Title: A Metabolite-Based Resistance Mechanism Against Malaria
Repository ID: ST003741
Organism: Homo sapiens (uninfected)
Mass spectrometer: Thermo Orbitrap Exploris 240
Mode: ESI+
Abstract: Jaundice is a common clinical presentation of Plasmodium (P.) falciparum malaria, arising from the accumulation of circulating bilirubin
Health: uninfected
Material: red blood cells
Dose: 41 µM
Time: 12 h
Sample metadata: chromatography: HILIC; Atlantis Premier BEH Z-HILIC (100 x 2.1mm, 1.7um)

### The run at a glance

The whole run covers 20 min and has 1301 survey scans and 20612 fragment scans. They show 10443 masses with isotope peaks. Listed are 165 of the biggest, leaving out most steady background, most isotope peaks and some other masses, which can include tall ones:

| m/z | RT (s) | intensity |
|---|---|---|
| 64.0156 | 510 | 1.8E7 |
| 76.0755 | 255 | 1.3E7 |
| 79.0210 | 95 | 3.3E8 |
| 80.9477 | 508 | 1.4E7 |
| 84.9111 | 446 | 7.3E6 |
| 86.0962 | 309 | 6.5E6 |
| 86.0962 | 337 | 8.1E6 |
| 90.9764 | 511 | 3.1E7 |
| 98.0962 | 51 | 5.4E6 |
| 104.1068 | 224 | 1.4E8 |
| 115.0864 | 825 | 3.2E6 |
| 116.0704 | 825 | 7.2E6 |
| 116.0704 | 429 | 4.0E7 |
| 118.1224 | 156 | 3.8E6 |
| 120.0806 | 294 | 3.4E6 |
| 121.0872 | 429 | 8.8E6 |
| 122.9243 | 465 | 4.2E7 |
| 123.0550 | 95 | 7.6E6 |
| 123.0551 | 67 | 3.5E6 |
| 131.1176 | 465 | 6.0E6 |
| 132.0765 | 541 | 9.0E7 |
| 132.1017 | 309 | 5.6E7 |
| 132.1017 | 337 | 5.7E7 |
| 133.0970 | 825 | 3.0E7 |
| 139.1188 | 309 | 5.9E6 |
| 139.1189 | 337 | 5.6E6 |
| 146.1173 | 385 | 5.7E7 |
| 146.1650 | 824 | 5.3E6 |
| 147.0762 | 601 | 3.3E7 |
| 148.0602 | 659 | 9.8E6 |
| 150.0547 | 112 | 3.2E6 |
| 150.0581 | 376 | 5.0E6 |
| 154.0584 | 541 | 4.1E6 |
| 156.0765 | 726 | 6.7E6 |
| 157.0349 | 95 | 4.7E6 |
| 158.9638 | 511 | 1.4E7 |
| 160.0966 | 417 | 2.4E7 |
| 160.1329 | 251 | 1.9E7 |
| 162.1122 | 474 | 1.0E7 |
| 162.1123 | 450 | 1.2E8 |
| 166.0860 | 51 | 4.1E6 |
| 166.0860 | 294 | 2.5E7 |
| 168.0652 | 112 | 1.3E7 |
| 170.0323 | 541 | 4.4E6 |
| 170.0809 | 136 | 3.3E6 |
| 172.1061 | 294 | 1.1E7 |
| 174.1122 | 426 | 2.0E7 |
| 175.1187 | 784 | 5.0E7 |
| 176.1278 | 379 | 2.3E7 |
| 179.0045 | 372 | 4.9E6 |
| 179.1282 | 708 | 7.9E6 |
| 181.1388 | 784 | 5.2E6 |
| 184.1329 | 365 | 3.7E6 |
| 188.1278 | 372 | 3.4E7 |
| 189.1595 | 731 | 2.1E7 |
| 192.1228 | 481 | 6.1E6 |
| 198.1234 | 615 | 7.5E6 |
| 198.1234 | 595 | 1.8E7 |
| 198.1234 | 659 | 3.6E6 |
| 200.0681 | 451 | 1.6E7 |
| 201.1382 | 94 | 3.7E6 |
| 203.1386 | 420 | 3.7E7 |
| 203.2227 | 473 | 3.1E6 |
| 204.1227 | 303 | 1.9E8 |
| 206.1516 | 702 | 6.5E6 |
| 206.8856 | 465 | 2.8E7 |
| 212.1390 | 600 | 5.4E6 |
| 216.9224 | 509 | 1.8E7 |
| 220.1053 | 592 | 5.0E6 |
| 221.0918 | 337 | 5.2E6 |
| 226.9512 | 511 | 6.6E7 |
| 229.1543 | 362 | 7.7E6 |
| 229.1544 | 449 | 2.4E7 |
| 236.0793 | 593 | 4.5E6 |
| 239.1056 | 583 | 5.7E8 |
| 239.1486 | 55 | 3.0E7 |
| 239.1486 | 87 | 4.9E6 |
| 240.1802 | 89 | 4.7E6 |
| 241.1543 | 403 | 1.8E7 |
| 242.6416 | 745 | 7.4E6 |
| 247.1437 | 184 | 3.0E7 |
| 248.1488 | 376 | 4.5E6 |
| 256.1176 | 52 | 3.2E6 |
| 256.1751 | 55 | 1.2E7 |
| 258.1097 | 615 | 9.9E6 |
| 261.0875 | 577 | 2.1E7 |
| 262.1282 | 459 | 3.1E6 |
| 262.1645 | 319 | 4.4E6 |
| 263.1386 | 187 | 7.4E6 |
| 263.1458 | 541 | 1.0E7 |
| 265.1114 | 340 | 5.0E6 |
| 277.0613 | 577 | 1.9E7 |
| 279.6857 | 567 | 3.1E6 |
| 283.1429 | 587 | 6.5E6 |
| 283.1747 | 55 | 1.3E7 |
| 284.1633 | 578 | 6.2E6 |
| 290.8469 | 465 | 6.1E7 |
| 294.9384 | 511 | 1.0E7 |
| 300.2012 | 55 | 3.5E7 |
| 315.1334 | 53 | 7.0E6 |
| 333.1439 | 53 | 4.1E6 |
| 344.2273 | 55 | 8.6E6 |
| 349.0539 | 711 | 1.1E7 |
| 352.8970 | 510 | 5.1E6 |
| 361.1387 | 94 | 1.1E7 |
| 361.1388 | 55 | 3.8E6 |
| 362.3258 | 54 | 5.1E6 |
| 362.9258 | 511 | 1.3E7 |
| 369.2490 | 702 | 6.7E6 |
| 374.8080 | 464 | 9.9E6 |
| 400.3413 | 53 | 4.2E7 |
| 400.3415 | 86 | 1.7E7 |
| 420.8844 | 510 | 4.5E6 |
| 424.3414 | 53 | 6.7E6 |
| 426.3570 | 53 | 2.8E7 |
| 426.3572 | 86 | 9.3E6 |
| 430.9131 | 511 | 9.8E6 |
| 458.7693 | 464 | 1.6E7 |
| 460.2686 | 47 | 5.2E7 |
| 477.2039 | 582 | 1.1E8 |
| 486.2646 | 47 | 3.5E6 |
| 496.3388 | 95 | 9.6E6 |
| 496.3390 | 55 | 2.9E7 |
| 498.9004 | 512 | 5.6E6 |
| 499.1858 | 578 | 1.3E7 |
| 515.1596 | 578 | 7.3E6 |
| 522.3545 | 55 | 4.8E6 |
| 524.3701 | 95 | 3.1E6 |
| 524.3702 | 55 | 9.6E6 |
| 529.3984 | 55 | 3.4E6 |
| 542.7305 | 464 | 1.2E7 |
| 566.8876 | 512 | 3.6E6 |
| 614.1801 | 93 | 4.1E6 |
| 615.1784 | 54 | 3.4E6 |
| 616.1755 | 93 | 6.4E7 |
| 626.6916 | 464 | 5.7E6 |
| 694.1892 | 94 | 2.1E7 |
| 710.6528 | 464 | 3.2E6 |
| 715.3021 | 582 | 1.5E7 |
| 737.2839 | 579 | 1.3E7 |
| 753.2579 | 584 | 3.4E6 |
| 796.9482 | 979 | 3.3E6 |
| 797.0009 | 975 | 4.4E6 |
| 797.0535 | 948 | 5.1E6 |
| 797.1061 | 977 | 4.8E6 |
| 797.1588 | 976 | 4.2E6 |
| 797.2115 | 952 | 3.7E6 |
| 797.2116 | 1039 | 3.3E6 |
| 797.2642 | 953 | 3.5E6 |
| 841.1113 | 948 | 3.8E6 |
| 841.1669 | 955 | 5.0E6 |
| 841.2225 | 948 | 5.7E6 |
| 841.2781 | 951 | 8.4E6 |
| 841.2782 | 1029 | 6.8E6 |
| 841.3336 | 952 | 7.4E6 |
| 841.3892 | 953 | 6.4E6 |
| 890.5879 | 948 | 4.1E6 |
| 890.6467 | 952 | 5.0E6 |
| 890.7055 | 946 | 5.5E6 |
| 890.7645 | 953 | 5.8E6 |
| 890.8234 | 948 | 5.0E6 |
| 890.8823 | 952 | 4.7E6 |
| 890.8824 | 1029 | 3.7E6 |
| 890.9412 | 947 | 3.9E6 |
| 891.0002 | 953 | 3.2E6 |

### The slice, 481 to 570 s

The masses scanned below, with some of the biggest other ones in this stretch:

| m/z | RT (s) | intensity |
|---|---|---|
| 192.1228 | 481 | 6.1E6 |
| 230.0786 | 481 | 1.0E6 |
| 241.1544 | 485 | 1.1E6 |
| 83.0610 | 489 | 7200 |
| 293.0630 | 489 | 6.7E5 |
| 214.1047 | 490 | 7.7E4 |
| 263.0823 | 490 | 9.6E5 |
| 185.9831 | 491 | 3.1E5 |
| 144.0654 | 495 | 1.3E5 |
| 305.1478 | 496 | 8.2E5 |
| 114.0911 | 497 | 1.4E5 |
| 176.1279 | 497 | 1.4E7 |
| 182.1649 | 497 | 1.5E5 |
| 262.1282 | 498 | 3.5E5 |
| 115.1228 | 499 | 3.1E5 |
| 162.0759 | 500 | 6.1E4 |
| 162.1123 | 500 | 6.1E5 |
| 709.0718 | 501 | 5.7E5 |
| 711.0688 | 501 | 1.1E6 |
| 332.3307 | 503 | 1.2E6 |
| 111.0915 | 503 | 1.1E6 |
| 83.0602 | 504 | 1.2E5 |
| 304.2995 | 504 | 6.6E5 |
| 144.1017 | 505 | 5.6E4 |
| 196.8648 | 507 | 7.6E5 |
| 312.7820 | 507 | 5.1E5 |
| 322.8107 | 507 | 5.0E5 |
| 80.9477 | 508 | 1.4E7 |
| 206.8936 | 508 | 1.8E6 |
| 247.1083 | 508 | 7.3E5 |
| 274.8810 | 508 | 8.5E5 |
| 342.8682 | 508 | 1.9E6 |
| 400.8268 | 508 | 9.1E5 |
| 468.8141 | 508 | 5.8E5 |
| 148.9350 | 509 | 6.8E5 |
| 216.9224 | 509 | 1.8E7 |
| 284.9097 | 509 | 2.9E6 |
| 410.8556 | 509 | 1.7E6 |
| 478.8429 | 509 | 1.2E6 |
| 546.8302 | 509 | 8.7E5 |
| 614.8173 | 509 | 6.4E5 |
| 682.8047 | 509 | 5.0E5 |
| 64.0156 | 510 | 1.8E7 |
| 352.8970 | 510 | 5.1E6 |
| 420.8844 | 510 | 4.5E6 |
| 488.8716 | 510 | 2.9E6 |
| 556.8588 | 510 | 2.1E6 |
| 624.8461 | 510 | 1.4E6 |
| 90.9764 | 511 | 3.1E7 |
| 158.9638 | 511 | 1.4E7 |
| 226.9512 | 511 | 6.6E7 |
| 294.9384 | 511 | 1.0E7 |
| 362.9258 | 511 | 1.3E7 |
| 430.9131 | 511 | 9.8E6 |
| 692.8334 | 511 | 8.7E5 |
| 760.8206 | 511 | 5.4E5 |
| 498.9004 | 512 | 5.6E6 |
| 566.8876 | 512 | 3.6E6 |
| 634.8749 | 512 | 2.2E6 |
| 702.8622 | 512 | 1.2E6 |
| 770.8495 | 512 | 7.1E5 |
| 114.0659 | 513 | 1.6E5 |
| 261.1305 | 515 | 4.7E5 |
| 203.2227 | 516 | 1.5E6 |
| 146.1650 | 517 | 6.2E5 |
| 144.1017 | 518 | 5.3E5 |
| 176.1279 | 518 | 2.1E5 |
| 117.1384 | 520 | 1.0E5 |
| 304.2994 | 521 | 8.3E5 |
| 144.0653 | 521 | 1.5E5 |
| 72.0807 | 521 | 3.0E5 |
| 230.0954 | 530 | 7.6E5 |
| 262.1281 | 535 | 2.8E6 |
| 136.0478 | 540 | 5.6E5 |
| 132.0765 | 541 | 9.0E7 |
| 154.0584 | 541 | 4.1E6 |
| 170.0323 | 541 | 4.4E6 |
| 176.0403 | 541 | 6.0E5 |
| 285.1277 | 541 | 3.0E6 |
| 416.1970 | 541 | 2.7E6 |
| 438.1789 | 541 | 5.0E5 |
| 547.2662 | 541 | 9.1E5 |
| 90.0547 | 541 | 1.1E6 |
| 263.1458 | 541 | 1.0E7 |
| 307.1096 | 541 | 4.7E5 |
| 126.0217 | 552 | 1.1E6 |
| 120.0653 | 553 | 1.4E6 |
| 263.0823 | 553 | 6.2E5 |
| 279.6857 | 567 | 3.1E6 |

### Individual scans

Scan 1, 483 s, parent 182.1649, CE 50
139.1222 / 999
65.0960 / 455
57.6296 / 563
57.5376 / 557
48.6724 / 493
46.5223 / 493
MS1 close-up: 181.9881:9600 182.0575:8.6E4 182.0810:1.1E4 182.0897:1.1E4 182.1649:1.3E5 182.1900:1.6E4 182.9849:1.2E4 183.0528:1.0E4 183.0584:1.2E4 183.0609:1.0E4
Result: Ion formula C10H20N3+; adduct and structure open. A better scan would help confirm this. Some main peaks are unassigned, so the spectrum may be mixed. The spectrum may be mixed.

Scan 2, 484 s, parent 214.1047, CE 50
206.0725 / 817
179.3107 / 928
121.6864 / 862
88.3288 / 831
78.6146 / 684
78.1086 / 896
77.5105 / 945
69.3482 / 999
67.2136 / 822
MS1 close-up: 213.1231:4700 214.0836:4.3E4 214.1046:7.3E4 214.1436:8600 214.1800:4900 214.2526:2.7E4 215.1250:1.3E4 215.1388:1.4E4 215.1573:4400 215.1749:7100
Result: Ion formula C8H17NNaO4+; adduct and structure open. This ion alone may not settle the call. Some main peaks are unassigned, so the spectrum may be mixed. The spectrum may be mixed.

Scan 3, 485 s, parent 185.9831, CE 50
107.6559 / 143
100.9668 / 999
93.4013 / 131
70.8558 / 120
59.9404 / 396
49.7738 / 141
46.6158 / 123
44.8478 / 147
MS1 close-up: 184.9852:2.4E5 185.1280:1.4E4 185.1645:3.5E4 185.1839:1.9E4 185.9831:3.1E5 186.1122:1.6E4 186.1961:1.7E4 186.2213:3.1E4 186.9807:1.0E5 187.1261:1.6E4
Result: Reads as inorganic or metal-containing ion. A better scan would help confirm this. Estimated probability 0.78.

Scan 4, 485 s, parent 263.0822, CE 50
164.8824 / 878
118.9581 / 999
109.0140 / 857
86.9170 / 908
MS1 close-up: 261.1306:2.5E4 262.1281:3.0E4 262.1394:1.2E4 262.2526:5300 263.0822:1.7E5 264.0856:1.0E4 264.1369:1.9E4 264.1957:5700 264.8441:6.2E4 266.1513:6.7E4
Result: Ion formula probably C8H20KN2O3S+. This ion alone may not settle the call. Some main peaks are unassigned, so the spectrum may be mixed.

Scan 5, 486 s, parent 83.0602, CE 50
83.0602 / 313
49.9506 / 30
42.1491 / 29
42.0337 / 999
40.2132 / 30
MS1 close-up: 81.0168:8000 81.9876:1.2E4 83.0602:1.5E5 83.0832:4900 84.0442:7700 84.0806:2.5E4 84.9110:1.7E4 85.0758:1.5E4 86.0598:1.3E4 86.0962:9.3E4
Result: Ion formula C4H7N2+; adduct and structure open. A better scan would help confirm this. Estimated probability 0.98.
Peak assignments:
  83.0602 = C4H7N2+ (precursor)
  42.0337 = C2H4N+ (loss of C2H3N)

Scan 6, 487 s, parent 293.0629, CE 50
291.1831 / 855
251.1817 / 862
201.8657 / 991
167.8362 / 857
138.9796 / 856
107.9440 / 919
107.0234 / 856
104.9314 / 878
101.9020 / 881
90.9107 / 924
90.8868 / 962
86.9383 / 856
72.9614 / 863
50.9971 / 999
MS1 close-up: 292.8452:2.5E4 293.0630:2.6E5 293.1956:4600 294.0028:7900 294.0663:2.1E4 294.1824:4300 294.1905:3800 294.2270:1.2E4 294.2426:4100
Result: Reads as inorganic or metal-containing ion. Estimated probability 0.65.

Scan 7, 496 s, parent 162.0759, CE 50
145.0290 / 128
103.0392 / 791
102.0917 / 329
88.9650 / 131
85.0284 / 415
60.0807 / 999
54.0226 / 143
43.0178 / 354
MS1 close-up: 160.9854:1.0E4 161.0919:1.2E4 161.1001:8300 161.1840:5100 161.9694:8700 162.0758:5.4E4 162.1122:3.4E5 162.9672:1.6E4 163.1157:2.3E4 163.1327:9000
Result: Ion formula C6H12NO4+; adduct and structure open. Estimated probability 1.00.
Chance of each structure for C6H11NO4 [M+H]+:
  3-aminoadipic acid, NC(CCC(=O)O)CC(=O)O: 5%
  Aminoadipate, NC(CCCC(=O)O)C(=O)O: 4%
  6-amino-4-hydroxy-6-oxohexanoic acid, NC(=O)CC(O)CCC(=O)O: 4%
  other: 87%
Peak assignments:
  103.0392 = C4H7O3+ (loss of C2H5NO)
  85.0284 = C4H5O2+ (loss of C2H7NO2)
  60.0807 = C3H10N+ (loss of C3H2O4)
  43.0178 = C2H3O+ (loss of C4H9NO3)

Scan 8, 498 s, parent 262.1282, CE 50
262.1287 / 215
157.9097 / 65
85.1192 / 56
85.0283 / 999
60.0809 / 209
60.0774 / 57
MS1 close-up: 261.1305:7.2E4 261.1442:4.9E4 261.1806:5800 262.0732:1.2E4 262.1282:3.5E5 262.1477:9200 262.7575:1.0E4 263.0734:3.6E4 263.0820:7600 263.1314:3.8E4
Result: [M+H]+ of CAR 4:1;O2, C11H19NO6 (rule-based lipid annotation). The places of the oxygens and of any double bond are not determined.
Peak assignments:
  262.1287 = C11H20NO6+ (precursor)
  85.0283 = C4H5O2+ (loss of C7H15NO4)
  60.0809 = C3H10N+

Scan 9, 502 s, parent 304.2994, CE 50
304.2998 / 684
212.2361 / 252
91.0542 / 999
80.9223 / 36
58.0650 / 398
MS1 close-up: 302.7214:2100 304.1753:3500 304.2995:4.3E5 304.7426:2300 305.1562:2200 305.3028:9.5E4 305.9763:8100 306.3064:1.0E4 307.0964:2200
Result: Benzododecinium, CCCCCCCCCCCC[N+](C)(C)Cc1ccccc1 or a close isomer (C21H38N, [M]+). Estimated probability 0.97.
Peak assignments:
  304.2998 = C21H38N+ (precursor)
  212.2361 = C14H30N+ (loss of C7H8)
  91.0542 = C7H7+
  58.0650 = C3H8N+

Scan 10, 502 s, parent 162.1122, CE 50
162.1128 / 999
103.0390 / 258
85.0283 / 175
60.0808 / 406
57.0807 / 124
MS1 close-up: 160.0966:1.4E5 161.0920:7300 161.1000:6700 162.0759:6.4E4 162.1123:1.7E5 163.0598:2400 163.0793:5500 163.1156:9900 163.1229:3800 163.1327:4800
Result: Ion formula C7H16NO3+; adduct and structure open. Estimated probability 1.00.
Peak assignments:
  162.1128 = C7H16NO3+ (precursor)
  103.0390 = C4H7O3+ (loss of C3H9N)
  85.0283 = C4H5O2+
  60.0808 = C3H10N+ (loss of C4H6O3)

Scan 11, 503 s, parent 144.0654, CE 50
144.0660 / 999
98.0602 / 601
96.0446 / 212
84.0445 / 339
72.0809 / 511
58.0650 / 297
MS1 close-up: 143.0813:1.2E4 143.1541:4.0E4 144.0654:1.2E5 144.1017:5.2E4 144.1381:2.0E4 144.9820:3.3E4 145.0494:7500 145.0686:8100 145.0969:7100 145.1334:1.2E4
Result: Ion formula C6H10NO3+; adduct and structure open. Estimated probability 1.00.
Peak assignments:
  144.0660 = C6H10NO3+ (precursor)
  98.0602 = C5H8NO+ (loss of CH2O2)
  96.0446 = C5H6NO+ (loss of CH4O2)
  84.0445 = C4H6NO+ (loss of C2H4O2)
  72.0809 = C4H10N+ (loss of C2O3)
  58.0650 = C3H8N+ (loss of C3H2O3)

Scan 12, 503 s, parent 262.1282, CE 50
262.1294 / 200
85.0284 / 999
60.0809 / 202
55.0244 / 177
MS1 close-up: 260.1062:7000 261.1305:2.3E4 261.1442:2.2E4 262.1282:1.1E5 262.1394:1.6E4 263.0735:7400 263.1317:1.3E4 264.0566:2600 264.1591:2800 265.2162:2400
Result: Ion formula C11H20NO6+; adduct and structure open. Estimated probability 0.91.
Peak assignments:
  262.1294 = C11H20NO6+ (precursor)
  85.0284 = C4H5O2+ (loss of C7H15NO4)
  60.0809 = C3H10N+

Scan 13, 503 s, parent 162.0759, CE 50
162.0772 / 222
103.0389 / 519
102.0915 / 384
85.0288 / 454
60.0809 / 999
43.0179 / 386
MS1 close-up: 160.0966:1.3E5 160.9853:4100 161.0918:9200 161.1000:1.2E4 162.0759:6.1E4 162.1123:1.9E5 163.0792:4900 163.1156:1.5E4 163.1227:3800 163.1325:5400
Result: Ion formula C6H12NO4+; adduct and structure open. Estimated probability 1.00.
Chance of each structure for C6H11NO4 [M+H]+:
  3-aminoadipic acid, NC(CCC(=O)O)CC(=O)O: 5%
  Aminoadipate, NC(CCCC(=O)O)C(=O)O: 4%
  6-amino-4-hydroxy-6-oxohexanoic acid, NC(=O)CC(O)CCC(=O)O: 4%
  other: 87%
Peak assignments:
  162.0772 = C6H12NO4+ (precursor)
  103.0389 = C4H7O3+ (loss of C2H5NO)
  85.0288 = C4H5O2+ (loss of C2H7NO2)
  60.0809 = C3H10N+ (loss of C3H2O4)
  43.0179 = C2H3O+ (loss of C4H9NO3)

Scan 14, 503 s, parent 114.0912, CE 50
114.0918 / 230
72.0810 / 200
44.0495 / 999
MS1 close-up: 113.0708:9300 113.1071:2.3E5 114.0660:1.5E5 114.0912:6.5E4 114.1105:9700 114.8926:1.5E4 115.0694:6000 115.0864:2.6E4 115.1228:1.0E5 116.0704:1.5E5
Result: Ion formula C6H12NO+; adduct and structure open. Estimated probability 0.96.
Peak assignments:
  114.0918 = C6H12NO+ (precursor)
  72.0810 = C4H10N+ (loss of C2H2O)
  44.0495 = C2H6N+ (loss of C4H6O)

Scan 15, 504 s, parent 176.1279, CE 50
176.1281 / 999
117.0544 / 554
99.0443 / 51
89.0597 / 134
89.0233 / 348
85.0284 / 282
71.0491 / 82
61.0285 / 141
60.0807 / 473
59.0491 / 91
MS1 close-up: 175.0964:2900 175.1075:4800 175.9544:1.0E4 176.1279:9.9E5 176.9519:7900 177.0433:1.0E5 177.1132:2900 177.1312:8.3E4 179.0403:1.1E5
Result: Ion formula C8H18NO3+; adduct and structure open. Estimated probability 1.00.
Peak assignments:
  176.1281 = C8H18NO3+ (precursor)
  117.0544 = C5H9O3+ (loss of C3H9N)
  99.0443 = C5H7O2+
  89.0597 = C4H9O2+ (loss of C4H9NO)
  89.0233 = C3H5O3+ (loss of C5H13N)
  85.0284 = C4H5O2+
  71.0491 = C4H7O+ (loss of C4H11NO2)
  61.0285 = C2H5O2+ (loss of C6H13NO)
  60.0807 = C3H10N+ (loss of C5H8O3)
  59.0491 = C3H7O+ (loss of C5H11NO2)

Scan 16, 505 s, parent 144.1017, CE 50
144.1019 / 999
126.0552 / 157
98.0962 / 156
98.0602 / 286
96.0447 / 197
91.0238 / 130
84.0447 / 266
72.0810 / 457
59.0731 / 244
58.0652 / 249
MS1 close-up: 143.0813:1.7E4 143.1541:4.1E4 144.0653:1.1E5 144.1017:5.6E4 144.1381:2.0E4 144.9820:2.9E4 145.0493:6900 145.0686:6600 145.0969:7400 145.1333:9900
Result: Ion formula C7H14NO2+; adduct and structure open. Estimated probability 1.00.
Chance of each structure for C7H14NO2 [M]+:
  trimethyl-(2-oxooxolan-3-yl)azanium, C[N+](C)(C)C1CCOC1=O: 14%
  trimethyl(prop-2-enoyloxymethyl)azanium, C=CC(=O)OC[N+](C)(C)C: 4%
  (2-ethenoxy-2-oxoethyl)-trimethylazanium, C=COC(=O)C[N+](C)(C)C: 4%
  other: 78%
Peak assignments:
  144.1019 = C7H14NO2+ (precursor)
  98.0962 = C6H12N+ (loss of CH2O2)
  98.0602 = C5H8NO+ (loss of C2H6O)
  96.0447 = C5H6NO+
  84.0447 = C4H6NO+ (loss of C3H8O)
  72.0810 = C4H10N+ (loss of C3H4O2)
  58.0652 = C3H8N+ (loss of C4H6O2)

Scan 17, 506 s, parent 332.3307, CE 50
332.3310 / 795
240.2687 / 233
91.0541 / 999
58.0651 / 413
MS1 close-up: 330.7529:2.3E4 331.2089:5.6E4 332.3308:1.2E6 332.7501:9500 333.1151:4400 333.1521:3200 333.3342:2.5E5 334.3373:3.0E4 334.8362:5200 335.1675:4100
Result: Benzyl-dimethyl-tetradecylammonium, CCCCCCCCCCCCCC[N+](C)(C)Cc1ccccc1 or a close isomer (C23H42N, [M]+). Estimated probability 0.97.
Peak assignments:
  332.3310 = C23H42N+ (precursor)
  240.2687 = C16H34N+ (loss of C7H8)
  91.0541 = C7H7+
  58.0651 = C3H8N+

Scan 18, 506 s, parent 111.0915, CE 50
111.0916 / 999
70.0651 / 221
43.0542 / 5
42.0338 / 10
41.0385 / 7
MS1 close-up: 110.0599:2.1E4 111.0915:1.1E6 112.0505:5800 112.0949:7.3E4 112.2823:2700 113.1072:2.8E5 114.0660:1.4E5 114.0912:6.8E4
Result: Ion formula C6H11N2+; adduct and structure open. Estimated probability 0.99.
Peak assignments:
  111.0916 = C6H11N2+ (precursor)
  70.0651 = C4H8N+ (loss of C2H3N)
  42.0338 = C2H4N+ (loss of C4H7N)

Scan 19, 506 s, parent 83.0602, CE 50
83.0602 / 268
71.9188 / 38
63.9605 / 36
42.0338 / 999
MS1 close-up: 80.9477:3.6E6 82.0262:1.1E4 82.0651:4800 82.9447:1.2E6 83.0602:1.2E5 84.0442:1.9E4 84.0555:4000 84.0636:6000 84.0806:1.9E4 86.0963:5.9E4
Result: Ion formula C4H7N2+; adduct and structure open. Estimated probability 0.99.
Peak assignments:
  83.0602 = C4H7N2+ (precursor)
  42.0338 = C2H4N+ (loss of C2H3N)

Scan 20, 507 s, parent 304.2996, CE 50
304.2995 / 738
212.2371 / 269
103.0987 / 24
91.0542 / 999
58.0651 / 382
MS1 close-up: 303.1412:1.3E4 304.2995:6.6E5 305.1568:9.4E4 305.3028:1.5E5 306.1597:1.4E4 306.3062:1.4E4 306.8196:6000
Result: Benzododecinium, CCCCCCCCCCCC[N+](C)(C)Cc1ccccc1 or a close isomer (C21H38N, [M]+). Estimated probability 0.97. Class: Benzene and substituted derivatives.
Peak assignments:
  304.2995 = C21H38N+ (precursor)
  212.2371 = C14H30N+ (loss of C7H8)
  91.0542 = C7H7+
  58.0651 = C3H8N+

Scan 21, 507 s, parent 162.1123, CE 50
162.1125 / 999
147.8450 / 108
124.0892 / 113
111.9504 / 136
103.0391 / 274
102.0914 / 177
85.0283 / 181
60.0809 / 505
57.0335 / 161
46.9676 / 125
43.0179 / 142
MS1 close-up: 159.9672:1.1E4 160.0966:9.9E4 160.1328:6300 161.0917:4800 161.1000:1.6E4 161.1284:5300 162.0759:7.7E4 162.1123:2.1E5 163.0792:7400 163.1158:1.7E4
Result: Ion formula C7H16NO3+; adduct and structure open. Estimated probability 1.00.
Peak assignments:
  162.1125 = C7H16NO3+ (precursor)
  103.0391 = C4H7O3+ (loss of C3H9N)
  102.0914 = C5H12NO+ (loss of C2H4O2)
  85.0283 = C4H5O2+
  60.0809 = C3H10N+ (loss of C4H6O3)
  57.0335 = C3H5O+ (loss of C4H11NO2)
  43.0179 = C2H3O+ (loss of C5H13NO2)

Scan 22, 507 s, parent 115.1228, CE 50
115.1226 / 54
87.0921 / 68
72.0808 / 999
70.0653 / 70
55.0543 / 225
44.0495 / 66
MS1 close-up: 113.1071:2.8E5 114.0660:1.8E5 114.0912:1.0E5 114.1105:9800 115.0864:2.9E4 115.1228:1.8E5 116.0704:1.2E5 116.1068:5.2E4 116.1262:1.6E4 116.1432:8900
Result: Ion C6H15N2+, likely [M+H]+ of C6H14N2; structure open. Estimated probability 0.74.
Chance of each structure for C6H14N2 [M+H]+:
  2,4,5-trimethylimidazolidine, CC1NC(C)C(C)N1: 5%
  2-methyl-1,3-diazepane, CC1NCCCCN1: 4%
  N'-ethenylbutane-1,4-diamine, C=CNCCCCN: 4%
  2-(aziridin-1-yl)-2-methylpropan-1-amine, CC(C)(CN)N1CC1: 3%
  other: 84%
Peak assignments:
  115.1226 = C6H15N2+ (precursor)
  87.0921 = C4H11N2+ (loss of C2H4)
  72.0808 = C4H10N+ (loss of C2H5N)
  70.0653 = C4H8N+ (loss of C2H7N)
  55.0543 = C4H7+ (loss of C2H8N2)
  44.0495 = C2H6N+ (loss of C4H9N)

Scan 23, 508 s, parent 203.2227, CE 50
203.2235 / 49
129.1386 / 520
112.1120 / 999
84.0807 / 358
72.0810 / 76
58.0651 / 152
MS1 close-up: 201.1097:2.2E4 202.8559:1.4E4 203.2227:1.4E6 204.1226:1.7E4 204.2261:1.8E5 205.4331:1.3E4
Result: [M+H]+ of Spermine (C10H26N4); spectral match. C(CN)CNCCCCNCCCN A positional isomer or stereoisomer could give the same spectrum.
Peak assignments:
  203.2235 = C10H27N4+ (precursor)
  129.1386 = C7H17N2+ (loss of C3H10N2)
  84.0807 = C5H10N+
  72.0810 = C4H10N+ (loss of C6H17N3)
  58.0651 = C3H8N+ (loss of C7H19N3)

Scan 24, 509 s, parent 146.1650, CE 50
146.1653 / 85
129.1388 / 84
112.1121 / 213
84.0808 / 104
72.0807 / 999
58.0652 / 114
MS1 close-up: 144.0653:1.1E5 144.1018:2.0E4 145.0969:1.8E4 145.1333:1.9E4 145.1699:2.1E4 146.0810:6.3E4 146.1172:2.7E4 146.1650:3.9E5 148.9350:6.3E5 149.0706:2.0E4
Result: Neutral formula C7H19N3 ([M+H]+); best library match spermidine, SMILES NCCCCNCCCN.
Peak assignments:
  146.1653 = C7H20N3+ (precursor)
  129.1388 = C7H17N2+ (loss of NH3)
  72.0807 = C4H10N+ (loss of C3H10N2)
  58.0652 = C3H8N+ (loss of C4H12N2)

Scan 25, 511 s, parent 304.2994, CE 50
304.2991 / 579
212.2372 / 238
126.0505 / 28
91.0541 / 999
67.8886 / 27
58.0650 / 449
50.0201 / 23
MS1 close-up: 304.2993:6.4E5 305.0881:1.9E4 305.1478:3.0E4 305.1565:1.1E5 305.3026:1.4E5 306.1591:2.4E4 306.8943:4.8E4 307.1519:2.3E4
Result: Ion formula C21H38N+; adduct and structure open. Estimated probability 1.00.
Peak assignments:
  304.2991 = C21H38N+ (precursor)
  212.2372 = C14H30N+ (loss of C7H8)
  91.0541 = C7H7+
  58.0650 = C3H8N+

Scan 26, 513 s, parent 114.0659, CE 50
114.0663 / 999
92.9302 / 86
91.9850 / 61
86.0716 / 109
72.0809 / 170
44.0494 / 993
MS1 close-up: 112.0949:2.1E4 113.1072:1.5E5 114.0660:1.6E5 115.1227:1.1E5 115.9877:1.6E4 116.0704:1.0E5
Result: Ion C4H8N3O+, likely [M+H]+ of C4H7N3O; structure open. Estimated probability 0.90.
Peak assignments:
  114.0663 = C4H8N3O+ (precursor)
  86.0716 = C3H8N3+ (loss of CO)
  44.0494 = C2H6N+ (loss of C2H2N2O)

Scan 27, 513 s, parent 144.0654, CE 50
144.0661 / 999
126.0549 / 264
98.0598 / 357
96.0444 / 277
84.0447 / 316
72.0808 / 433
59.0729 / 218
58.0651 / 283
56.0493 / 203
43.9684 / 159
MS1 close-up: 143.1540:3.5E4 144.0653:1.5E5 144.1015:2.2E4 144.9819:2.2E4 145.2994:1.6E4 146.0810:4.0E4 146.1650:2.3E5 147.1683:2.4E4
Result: Ion formula C6H10NO3+; adduct and structure open. Estimated probability 0.97.
Peak assignments:
  144.0661 = C6H10NO3+ (precursor)
  126.0549 = C6H8NO2+ (loss of H2O)
  98.0598 = C5H8NO+ (loss of CH2O2)
  96.0444 = C5H6NO+ (loss of CH4O2)
  84.0447 = C4H6NO+ (loss of C2H4O2)
  72.0808 = C4H10N+ (loss of C2O3)
  58.0651 = C3H8N+ (loss of C3H2O3)
  56.0493 = C3H6N+ (loss of C3H4O3)

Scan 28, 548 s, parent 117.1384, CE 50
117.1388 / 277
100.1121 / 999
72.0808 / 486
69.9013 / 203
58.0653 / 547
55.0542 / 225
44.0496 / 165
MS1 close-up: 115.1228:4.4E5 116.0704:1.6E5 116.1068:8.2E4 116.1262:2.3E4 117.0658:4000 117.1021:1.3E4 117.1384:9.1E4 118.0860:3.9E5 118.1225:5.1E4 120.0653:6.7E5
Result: Ion C6H17N2+, likely [M+H]+ of C6H16N2; structure open. Estimated probability 0.95. Class: Organonitrogen compounds.
Peak assignments:
  117.1388 = C6H17N2+ (precursor)
  100.1121 = C6H14N+ (loss of NH3)
  72.0808 = C4H10N+ (loss of C2H7N)
  58.0653 = C3H8N+ (loss of C3H9N)
  55.0542 = C4H7+
  44.0496 = C2H6N+ (loss of C4H11N)

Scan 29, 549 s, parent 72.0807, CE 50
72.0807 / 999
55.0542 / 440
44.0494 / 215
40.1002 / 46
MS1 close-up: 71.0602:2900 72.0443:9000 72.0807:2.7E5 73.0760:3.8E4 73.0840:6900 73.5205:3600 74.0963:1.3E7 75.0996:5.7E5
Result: Ion C4H10N+, likely [M+H]+ of C4H9N; structure open. Estimated probability 0.88.
Chance of each structure for C4H9N [M+H]+:
  Pyrrolidine, C1CCNC1: 18%
  butan-1-imine, CCCC=N: 3%
  other: 79%
Peak assignments:
  72.0807 = C4H10N+ (precursor)
  55.0542 = C4H7+ (loss of NH3)
  44.0494 = C2H6N+ (loss of C2H4)

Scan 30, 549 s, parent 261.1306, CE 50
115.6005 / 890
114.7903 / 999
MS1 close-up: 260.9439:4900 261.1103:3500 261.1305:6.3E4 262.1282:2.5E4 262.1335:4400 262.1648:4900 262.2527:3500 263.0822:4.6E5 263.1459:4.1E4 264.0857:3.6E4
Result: Ion formula probably C10H22NaO6+. This ion alone may not settle the call. Some main peaks are unassigned, so the spectrum may be mixed.

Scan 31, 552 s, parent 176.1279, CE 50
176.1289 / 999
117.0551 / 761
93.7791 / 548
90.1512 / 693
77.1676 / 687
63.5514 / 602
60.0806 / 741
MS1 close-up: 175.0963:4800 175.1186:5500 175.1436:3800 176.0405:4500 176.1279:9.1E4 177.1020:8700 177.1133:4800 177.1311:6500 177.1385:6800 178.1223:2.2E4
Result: Ion formula C8H18NO3+; adduct and structure open. Some main peaks are unassigned, so the spectrum may be mixed.

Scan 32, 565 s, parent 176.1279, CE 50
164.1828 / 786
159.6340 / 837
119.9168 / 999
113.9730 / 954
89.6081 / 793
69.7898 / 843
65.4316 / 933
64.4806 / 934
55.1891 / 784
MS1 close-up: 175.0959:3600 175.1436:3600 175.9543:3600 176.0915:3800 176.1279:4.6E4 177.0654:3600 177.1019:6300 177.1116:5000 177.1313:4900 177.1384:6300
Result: Ion formula probably C8H18NO3+. Some main peaks are unassigned, so the spectrum may be mixed.

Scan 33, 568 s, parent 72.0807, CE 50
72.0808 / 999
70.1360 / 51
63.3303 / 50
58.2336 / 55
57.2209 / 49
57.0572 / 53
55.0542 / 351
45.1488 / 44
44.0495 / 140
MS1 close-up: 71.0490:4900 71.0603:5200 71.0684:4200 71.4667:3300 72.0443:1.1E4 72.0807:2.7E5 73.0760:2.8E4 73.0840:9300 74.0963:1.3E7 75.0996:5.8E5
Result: Ion C4H10N+, likely [M+H]+ of C4H9N; structure open. Estimated probability 0.91.
Chance of each structure:
  Pyrrolidine, C1CCNC1 as [M+H]+: 21%
  1-amino-2-methylpropan-2-ol, CC(C)(O)CN as [M+H-H2O]+: 5%
  other: 74%
Peak assignments:
  72.0808 = C4H10N+ (precursor)
  55.0542 = C4H7+ (loss of NH3)
  44.0495 = C2H6N+ (loss of C2H4)

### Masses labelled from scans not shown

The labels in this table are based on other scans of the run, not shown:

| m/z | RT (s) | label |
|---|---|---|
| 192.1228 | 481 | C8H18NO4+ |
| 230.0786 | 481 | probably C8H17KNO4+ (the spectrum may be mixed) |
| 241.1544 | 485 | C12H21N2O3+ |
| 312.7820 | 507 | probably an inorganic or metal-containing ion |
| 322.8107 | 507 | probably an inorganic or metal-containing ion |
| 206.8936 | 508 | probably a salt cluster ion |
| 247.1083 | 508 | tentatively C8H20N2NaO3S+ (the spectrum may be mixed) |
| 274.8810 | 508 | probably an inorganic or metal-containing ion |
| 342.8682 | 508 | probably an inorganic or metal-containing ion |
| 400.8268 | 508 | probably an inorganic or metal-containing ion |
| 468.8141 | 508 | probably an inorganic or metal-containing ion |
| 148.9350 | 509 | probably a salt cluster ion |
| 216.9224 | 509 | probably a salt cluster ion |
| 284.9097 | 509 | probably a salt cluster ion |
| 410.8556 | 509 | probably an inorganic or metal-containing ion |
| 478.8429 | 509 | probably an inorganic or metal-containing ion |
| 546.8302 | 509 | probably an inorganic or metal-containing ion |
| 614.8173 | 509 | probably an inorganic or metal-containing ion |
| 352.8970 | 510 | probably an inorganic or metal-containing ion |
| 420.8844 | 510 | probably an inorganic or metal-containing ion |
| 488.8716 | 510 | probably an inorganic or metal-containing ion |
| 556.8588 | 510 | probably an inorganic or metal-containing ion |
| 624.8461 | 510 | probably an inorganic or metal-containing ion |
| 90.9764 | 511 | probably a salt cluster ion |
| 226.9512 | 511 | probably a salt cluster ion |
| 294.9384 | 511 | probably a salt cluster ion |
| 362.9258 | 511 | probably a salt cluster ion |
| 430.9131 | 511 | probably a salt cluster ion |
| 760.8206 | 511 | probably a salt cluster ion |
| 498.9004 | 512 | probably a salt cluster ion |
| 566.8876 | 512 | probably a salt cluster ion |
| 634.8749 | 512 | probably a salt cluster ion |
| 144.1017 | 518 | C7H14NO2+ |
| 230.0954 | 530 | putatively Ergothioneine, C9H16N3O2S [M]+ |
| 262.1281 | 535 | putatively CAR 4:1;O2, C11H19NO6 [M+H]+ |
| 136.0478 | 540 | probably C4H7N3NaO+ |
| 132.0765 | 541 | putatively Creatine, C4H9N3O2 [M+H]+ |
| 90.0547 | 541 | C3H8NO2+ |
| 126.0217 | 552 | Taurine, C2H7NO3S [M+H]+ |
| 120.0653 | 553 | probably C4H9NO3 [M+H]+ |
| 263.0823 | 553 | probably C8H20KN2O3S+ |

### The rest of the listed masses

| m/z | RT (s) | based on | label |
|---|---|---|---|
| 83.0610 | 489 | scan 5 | probably C4H7N2+ |
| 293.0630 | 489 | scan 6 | probably an inorganic or metal-containing ion |
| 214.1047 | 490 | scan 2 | probably C8H17NNaO4+ (the spectrum may be mixed) |
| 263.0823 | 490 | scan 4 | tentatively C8H20KN2O3S+ (the spectrum may be mixed) |
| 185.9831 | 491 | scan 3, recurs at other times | probably an inorganic or metal-containing ion (perhaps background, or a peak's tail) |
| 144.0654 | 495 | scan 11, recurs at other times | C6H10NO3+ (perhaps background, or a peak's tail) |
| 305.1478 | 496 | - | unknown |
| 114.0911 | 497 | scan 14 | C6H12NO+ |
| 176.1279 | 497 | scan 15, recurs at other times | C8H18NO3+ (perhaps background, or a peak's tail) |
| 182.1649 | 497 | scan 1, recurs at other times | probably C10H20N3+ (the spectrum may be mixed) (perhaps background, or a peak's tail) |
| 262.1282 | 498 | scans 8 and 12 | CAR 4:1;O2, C11H19NO6 [M+H]+ |
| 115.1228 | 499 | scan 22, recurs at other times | probably C6H14N2 [M+H]+ (perhaps background, or a peak's tail) |
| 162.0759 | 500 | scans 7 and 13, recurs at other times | C6H12NO4+ (perhaps background, or a peak's tail) |
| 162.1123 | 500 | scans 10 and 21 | C7H16NO3+ |
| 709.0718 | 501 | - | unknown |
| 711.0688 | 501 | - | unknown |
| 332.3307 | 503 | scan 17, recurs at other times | Benzyl-dimethyl-tetradecylammonium or an isomer, C23H42N [M]+, usually a lab contaminant (perhaps background, or a peak's tail) |
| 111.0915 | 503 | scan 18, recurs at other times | C6H11N2+ (perhaps background, or a peak's tail) |
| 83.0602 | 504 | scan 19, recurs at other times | C4H7N2+ (perhaps background, or a peak's tail) |
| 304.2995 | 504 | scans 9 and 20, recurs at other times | Benzododecinium or an isomer, C21H38N [M]+, usually a lab contaminant (perhaps background, or a peak's tail) |
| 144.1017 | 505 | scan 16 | C7H14NO2+ |
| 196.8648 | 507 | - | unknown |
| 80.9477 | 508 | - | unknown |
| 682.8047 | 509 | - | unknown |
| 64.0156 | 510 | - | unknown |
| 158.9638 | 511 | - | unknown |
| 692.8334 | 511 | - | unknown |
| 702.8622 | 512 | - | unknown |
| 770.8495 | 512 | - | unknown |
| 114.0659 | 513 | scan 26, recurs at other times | probably C4H7N3O [M+H]+ (perhaps background, or a peak's tail) |
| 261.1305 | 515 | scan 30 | tentatively C10H22NaO6+ (the spectrum may be mixed) |
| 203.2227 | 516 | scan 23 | putatively Spermine, C10H26N4 [M+H]+ |
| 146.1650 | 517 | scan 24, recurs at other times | putatively spermidine, C7H19N3 [M+H]+ (perhaps background, or a peak's tail) |
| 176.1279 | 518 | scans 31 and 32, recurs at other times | probably C8H18NO3+ (the spectrum may be mixed) (perhaps background, or a peak's tail) |
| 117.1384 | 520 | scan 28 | probably C6H16N2 [M+H]+ |
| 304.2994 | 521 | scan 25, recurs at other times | C21H38N+ (perhaps background, or a peak's tail) |
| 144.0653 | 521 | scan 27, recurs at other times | C6H10NO3+ (perhaps background, or a peak's tail) |
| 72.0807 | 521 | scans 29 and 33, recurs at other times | probably C4H9N [M+H]+ (perhaps background, or a peak's tail) |
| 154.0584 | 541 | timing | probably [M+Na]+ of the molecule that gives 132.0765 (putatively Creatine) |
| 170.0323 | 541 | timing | probably [M+K]+ of the molecule that gives 132.0765 (putatively Creatine) |
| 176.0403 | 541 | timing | probably [M+2Na-H]+ of the molecule that gives 132.0765 (putatively Creatine) |
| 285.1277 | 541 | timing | probably [2M+Na]+ of the molecule that gives 132.0765 (putatively Creatine) |
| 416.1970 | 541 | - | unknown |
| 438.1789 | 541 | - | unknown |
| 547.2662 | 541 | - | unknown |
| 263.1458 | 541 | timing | probably [2M+H]+ of the molecule that gives 132.0765 (putatively Creatine) |
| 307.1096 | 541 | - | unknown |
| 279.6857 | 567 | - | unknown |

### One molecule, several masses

- At 541 s, 6 masses probably come from one molecule, putatively Creatine (C4H9N3O2): 132.0765 [M+H]+, 154.0584 [M+Na]+, 170.0323 [M+K]+, 176.0403 [M+2Na-H]+, 263.1458 [2M+H]+ and 285.1277 [2M+Na]+.